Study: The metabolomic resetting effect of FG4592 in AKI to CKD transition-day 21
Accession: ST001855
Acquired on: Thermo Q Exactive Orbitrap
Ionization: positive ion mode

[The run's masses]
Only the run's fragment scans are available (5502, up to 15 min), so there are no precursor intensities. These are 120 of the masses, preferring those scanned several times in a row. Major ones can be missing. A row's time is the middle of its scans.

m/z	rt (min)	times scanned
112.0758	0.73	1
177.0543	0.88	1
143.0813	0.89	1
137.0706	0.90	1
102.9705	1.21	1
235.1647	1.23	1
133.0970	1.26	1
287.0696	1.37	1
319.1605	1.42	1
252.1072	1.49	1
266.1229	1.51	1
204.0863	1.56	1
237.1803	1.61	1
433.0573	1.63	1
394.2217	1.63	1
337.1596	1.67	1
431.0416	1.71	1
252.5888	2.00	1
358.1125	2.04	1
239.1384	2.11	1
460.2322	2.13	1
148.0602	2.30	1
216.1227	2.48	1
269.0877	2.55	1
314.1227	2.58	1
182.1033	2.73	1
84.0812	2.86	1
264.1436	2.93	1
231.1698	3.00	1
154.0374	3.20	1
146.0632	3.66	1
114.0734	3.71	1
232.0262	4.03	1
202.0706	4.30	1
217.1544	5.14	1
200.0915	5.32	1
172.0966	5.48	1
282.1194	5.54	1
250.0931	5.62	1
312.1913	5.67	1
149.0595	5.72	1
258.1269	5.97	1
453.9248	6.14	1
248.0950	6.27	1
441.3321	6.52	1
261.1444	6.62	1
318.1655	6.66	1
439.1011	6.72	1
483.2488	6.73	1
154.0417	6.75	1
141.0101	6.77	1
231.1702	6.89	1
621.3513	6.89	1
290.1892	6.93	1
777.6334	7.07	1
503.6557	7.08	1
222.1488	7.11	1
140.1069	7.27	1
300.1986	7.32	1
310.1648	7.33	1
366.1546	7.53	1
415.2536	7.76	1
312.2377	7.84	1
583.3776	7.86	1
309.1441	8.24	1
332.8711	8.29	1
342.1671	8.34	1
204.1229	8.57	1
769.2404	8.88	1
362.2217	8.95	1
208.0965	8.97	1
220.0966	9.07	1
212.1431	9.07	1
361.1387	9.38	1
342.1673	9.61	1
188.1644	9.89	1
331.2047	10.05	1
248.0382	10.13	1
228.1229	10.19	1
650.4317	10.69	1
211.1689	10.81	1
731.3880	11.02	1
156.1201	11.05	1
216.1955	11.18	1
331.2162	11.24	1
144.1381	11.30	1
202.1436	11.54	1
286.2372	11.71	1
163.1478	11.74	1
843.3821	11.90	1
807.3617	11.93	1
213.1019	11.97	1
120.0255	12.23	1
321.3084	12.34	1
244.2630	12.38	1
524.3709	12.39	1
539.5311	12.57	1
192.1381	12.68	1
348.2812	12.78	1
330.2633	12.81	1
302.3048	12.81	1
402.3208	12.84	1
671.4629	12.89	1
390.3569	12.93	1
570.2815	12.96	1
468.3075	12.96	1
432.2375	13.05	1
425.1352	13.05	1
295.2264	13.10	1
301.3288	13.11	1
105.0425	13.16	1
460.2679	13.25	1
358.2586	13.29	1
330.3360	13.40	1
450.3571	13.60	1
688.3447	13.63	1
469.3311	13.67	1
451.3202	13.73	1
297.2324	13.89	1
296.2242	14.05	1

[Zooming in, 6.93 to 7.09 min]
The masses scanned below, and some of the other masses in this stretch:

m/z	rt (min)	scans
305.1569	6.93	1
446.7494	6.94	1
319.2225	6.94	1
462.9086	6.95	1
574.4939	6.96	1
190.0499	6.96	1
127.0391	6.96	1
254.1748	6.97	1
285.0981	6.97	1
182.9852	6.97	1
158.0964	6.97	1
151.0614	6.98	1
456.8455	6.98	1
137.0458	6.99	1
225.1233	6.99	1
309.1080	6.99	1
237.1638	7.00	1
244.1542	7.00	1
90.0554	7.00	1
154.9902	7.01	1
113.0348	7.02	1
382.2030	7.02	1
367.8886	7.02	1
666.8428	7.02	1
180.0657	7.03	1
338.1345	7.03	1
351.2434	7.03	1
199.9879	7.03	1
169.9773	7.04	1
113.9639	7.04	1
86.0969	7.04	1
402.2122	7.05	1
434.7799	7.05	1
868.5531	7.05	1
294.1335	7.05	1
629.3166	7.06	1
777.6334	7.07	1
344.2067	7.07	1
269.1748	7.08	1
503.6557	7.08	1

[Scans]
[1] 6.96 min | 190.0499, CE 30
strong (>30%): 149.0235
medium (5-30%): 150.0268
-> Tentative composition C10H8NO3+. Estimated probability 0.57.
Peak formulas, by exact mass:
  149.0235 = C8H5O3+ loss of C2H3N

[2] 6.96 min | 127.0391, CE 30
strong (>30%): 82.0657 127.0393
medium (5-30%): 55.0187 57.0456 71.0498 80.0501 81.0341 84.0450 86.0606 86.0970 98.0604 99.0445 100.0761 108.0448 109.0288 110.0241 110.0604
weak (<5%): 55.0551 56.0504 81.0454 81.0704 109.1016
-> Losses from the precursor: H2O to 109.0288, CO to 99.0445, CH2O2 to 81.0341. Small ions: 109.0288 C6H5O2+, 99.0445 C5H7O2+, 81.0454 C4H5N2+, 81.0341 C5H5O+, 71.0498 C4H7O+. No confident formula. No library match.

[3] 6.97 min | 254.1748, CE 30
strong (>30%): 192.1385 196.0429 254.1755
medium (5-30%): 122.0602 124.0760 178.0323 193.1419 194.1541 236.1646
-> Tentative composition C14H24NO3+. Estimated probability 0.83.
Peak formulas, by exact mass:
  254.1755 = C14H24NO3+ precursor
  236.1646 = C14H22NO2+ loss of H2O
  194.1541 = C12H20NO+ loss of C2H4O2
  192.1385 = C12H18NO+ loss of C2H6O2
  124.0760 = C7H10NO+ loss of C7H14O2
  122.0602 = C7H8NO+ loss of C7H16O2

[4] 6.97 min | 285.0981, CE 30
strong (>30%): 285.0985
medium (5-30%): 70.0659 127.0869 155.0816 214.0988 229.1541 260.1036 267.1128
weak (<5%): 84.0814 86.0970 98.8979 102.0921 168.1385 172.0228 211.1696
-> Small ions: 168.1385 C10H18NO+, 155.0816 C7H11N2O2+, 127.0869 C6H11N2O+, 102.0921 C5H12NO+, 84.0814 C5H10N+, 70.0659 C4H8N+. Commonly read as 70.0659 (proline immonium), though other structures fit. No confident formula. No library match.

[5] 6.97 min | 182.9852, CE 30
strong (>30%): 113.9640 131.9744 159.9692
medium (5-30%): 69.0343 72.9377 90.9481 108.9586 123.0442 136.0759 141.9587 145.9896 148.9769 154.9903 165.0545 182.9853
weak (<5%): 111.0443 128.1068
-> Reads as inorganic or metal-containing ion. Estimated probability 0.80.

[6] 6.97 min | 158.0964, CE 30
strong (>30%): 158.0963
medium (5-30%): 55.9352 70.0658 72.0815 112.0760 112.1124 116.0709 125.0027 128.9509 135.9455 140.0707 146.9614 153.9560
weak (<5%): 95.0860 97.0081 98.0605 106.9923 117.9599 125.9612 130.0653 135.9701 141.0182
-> Small ions: 130.0653 C9H8N+, 95.0860 C7H11+, 70.0658 C4H8N+. Commonly read as 70.0658 (proline immonium), though other structures fit. No confident formula. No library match. The spectrum may be mixed.

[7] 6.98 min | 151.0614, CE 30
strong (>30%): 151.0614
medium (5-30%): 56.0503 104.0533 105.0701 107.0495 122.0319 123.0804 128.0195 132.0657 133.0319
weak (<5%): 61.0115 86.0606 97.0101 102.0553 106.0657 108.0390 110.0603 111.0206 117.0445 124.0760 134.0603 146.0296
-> Tentative composition C6H7N4O+. This spectrum alone may not be enough to confirm it.

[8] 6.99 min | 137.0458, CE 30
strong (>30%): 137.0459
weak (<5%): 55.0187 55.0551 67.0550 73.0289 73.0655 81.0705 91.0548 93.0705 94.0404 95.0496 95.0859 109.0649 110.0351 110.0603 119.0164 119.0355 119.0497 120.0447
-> The ion is C5H5N4O+.

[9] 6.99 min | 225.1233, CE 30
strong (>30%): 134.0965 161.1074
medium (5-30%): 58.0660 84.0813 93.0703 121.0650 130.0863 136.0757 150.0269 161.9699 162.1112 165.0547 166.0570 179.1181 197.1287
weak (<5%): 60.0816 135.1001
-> Ion C11H17N2O3+, likely [M+H]+ of C11H16N2O3; structure open. Estimated probability 0.79. Class: Carboxylic acids and derivatives.
Candidates for C11H16N2O3 [M+H]+, with the chance of each:
  0.20 2-amino-6-(2-formylpyrrol-1-yl)hexanoic acid, NC(CCCCn1cccc1C=O)C(=O)O
  0.05 O=CNC(CCCCn1cccc1)C(=O)O (in silico)
  0.75 something else
Peak formulas, by exact mass:
  197.1287 = C10H17N2O2+ loss of CO
  179.1181 = C10H15N2O+ loss of CH2O2
  165.0547 = C9H9O3+ loss of C2H8N2
  161.1074 = C10H13N2+ loss of CH2O2 + H2O
  136.0757 = C8H10NO+ loss of C3H7NO2
  134.0965 = C9H12N+ loss of C2H5NO3
  130.0863 = C6H12NO2+ loss of C5H5NO
  121.0650 = C8H9O+ loss of C3H8N2O2
  93.0703 = C7H9+ loss of C4H8N2O3
  84.0813 = C5H10N+ loss of C6H7NO3
  60.0816 = C3H10N+ loss of C8H7NO3
  58.0660 = C3H8N+ loss of C8H9NO3

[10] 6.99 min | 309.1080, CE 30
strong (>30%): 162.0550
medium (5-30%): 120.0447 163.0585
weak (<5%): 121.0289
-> [M+H]+ of C14H16N2O6, probably 2-[(4-acetamidobenzoyl)amino]pentanedioic acid, CC(=O)Nc1ccc(C(=O)NC(CCC(=O)O)C(=O)O)cc1. Estimated probability 0.74.
Candidates for C14H16N2O6 [M+H]+, with the chance of each:
  0.74 2-[(4-acetamidobenzoyl)amino]pentanedioic acid, CC(=O)Nc1ccc(C(=O)NC(CCC(=O)O)C(=O)O)cc1
  0.26 something else
Peak formulas, by exact mass:
  162.0550 = C9H8NO2+ loss of C5H9NO4
  121.0289 = C7H5O2+ loss of C7H12N2O4
  120.0447 = C7H6NO+ loss of C7H11NO5

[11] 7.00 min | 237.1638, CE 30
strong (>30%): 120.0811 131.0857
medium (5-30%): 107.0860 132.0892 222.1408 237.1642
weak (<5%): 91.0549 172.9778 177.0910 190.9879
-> Small ions: 131.0857 C10H11+, 107.0860 C8H11+. No confident formula. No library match.

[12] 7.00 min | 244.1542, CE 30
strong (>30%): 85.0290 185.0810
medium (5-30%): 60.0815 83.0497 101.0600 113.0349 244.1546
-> Lipid CAR 5:1 (C12H22NO4, [M]+), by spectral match. (acylcarnitine).
Peak formulas, by exact mass:
  244.1546 = C12H22NO4+ precursor
  185.0810 = C9H13O4+ loss of C3H9N
  101.0600 = C5H9O2+ loss of C7H13NO2
  85.0290 = C4H5O2+ loss of C8H17NO2
  83.0497 = C5H7O+ loss of C7H15NO3
  60.0815 = C3H10N+ loss of C9H12O4

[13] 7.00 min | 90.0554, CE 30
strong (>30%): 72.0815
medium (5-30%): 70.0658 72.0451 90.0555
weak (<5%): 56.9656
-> Small ions: 72.0451 C3H6NO+. No confident formula. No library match. The spectrum may be mixed.

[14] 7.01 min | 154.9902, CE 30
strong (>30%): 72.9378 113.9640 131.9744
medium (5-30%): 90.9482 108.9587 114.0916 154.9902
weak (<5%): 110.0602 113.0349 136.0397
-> Reads as inorganic or metal-containing ion. Estimated probability 0.80.

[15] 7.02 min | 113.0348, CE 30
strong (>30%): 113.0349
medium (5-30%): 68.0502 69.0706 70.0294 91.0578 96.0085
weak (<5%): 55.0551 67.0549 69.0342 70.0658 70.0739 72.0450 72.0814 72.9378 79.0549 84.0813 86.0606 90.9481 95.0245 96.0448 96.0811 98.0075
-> Tentatively Uracil, O=c1cc[nH]c(=O)[nH]1 (C4H4N2O2, [M+H]+). Estimated probability 0.56.
Candidates for C4H4N2O2 [M+H]+, with the chance of each:
  0.56 Uracil, O=c1cc[nH]c(=O)[nH]1
  0.44 something else
Peak formulas, by exact mass:
  113.0349 = C4H5N2O2+ precursor
  96.0085 = C4H2NO2+ loss of NH3
  95.0245 = C4H3N2O+ loss of H2O
  70.0294 = C3H4NO+ loss of HNCO

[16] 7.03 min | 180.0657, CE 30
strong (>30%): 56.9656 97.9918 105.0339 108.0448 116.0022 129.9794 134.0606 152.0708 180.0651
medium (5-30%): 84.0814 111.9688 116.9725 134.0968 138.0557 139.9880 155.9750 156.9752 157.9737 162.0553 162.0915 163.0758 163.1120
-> Ion C9H10NO3+, likely [M+H]+ of C9H9NO3; structure open.

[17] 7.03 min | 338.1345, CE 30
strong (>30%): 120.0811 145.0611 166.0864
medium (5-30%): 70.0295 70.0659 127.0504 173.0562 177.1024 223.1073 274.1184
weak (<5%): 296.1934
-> Tentatively Asp-Gly-Phe, NC(CC(=O)O)C(=O)NCC(=O)NC(Cc1ccccc1)C(=O)O or a related isomer (C15H19N3O6, [M+H]+). Estimated probability 0.63.
Peak formulas, by exact mass:
  274.1184 = C14H16N3O3+ loss of CH2O2 + H2O
  223.1073 = C11H15N2O3+ loss of C4H5NO3
  177.1024 = C10H13N2O+ loss of C5H7NO5
  173.0562 = C6H9N2O4+ loss of C9H11NO2
  166.0864 = C9H12NO2+ loss of C6H8N2O4
  145.0611 = C5H9N2O3+ loss of C10H11NO3
  127.0504 = C5H7N2O2+
  120.0811 = C8H10N+
  70.0659 = C4H8N+
  70.0295 = C3H4NO+

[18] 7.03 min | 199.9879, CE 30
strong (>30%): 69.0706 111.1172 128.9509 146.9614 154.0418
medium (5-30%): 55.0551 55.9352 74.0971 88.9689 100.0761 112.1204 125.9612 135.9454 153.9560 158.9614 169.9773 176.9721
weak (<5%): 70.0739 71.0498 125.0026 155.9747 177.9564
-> Reads as iron adduct ion (FeC5H8N2O3+). Estimated probability 0.96.

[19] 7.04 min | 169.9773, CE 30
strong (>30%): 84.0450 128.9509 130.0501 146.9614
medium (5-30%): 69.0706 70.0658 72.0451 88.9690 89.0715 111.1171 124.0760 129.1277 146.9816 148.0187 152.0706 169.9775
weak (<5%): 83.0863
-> Reads as iron adduct ion (FeC4H6N2O2+). Estimated probability 0.97.

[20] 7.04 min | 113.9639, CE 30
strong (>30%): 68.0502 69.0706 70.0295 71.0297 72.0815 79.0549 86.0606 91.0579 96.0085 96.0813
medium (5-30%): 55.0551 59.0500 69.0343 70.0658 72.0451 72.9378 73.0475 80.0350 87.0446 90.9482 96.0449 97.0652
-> No confident formula. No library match. The spectrum may be mixed.

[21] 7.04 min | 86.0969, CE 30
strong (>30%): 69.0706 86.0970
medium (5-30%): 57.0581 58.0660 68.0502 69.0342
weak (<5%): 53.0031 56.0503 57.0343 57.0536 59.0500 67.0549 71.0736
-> Losses from the precursor: NH3 to 69.0706, C2H4 to 58.0660. Small ions: 69.0706 C5H9+. No confident formula. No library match.

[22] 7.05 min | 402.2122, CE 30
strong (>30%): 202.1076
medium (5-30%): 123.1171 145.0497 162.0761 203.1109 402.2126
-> The ion is C19H32NO8+. Estimated probability 0.98. Class: Carboxylic acids and derivatives.
Peak formulas, by exact mass:
  402.2126 = C19H32NO8+ precursor
  202.1076 = C9H16NO4+
  162.0761 = C6H12NO4+
  145.0497 = C6H9O4+
  123.1171 = C9H15+

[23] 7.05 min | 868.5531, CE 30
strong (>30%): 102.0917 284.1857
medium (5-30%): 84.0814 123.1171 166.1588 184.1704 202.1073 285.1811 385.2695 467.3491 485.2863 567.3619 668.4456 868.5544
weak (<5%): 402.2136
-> Small ions: 166.1588 C11H20N+, 123.1171 C9H15+, 102.0917 C5H12NO+, 84.0814 C5H10N+. Commonly read as 84.0814 (lysine or pipecolate immonium), though other structures fit. No confident formula. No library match.

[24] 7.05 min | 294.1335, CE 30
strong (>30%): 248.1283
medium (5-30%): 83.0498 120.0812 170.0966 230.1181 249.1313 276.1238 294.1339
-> Ion C15H20NO5+, likely [M+H]+ of C15H19NO5; structure open. Estimated probability 0.92. Class: Carboxylic acids and derivatives.
Peak formulas, by exact mass:
  294.1339 = C15H20NO5+ precursor
  276.1238 = C15H18NO4+ loss of H2O
  248.1283 = C14H18NO3+ loss of CH2O2
  230.1181 = C14H16NO2+ loss of CH2O2 + H2O
  170.0966 = C12H12N+ loss of C3H8O5
  120.0812 = C8H10N+ loss of C7H10O5
  83.0498 = C5H7O+

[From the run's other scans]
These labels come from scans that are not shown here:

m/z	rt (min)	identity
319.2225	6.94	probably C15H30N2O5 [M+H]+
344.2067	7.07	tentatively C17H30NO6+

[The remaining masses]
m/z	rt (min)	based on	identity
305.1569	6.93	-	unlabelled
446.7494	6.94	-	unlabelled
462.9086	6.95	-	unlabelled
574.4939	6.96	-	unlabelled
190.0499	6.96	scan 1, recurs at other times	tentatively C10H8NO3+ (perhaps background, or a peak's tail)
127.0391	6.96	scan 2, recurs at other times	unlabelled (perhaps background, or a peak's tail)
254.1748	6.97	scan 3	tentatively C14H24NO3+
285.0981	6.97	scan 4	unlabelled
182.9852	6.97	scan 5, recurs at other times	probably an inorganic or metal-containing ion (perhaps background, or a peak's tail)
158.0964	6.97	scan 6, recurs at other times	unlabelled (perhaps background, or a peak's tail)
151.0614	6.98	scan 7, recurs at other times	tentatively C6H7N4O+ (perhaps background, or a peak's tail)
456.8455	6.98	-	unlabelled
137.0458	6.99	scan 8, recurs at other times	probably C5H5N4O+ (perhaps background, or a peak's tail)
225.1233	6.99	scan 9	probably C11H16N2O3 [M+H]+
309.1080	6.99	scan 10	likely 2-[(4-acetamidobenzoyl)amino]pentanedioic acid, C14H16N2O6 [M+H]+
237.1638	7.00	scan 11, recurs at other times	unlabelled (perhaps background, or a peak's tail)
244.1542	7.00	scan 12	putatively CAR 5:1, C12H22NO4 [M]+
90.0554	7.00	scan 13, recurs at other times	unlabelled (perhaps background, or a peak's tail)
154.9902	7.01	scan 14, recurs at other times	probably an inorganic or metal-containing ion (perhaps background, or a peak's tail)
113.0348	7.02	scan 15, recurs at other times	tentatively Uracil, C4H4N2O2 [M+H]+ (perhaps background, or a peak's tail)
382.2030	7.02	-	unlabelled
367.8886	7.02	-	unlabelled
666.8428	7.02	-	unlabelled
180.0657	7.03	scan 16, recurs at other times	probably C9H9NO3 [M+H]+ (perhaps background, or a peak's tail)
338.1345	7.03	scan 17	tentatively Asp-Gly-Phe or an isomer, C15H19N3O6 [M+H]+
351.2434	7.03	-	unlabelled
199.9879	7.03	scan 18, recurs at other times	probably an iron adduct ion (perhaps background, or a peak's tail)
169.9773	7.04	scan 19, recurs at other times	probably an iron adduct ion (perhaps background, or a peak's tail)
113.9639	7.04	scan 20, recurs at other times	unlabelled (perhaps background, or a peak's tail)
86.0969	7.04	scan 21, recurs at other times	unlabelled (perhaps background, or a peak's tail)
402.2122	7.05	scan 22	C19H32NO8+
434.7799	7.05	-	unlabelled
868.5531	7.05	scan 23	unlabelled
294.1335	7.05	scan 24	probably C15H19NO5 [M+H]+
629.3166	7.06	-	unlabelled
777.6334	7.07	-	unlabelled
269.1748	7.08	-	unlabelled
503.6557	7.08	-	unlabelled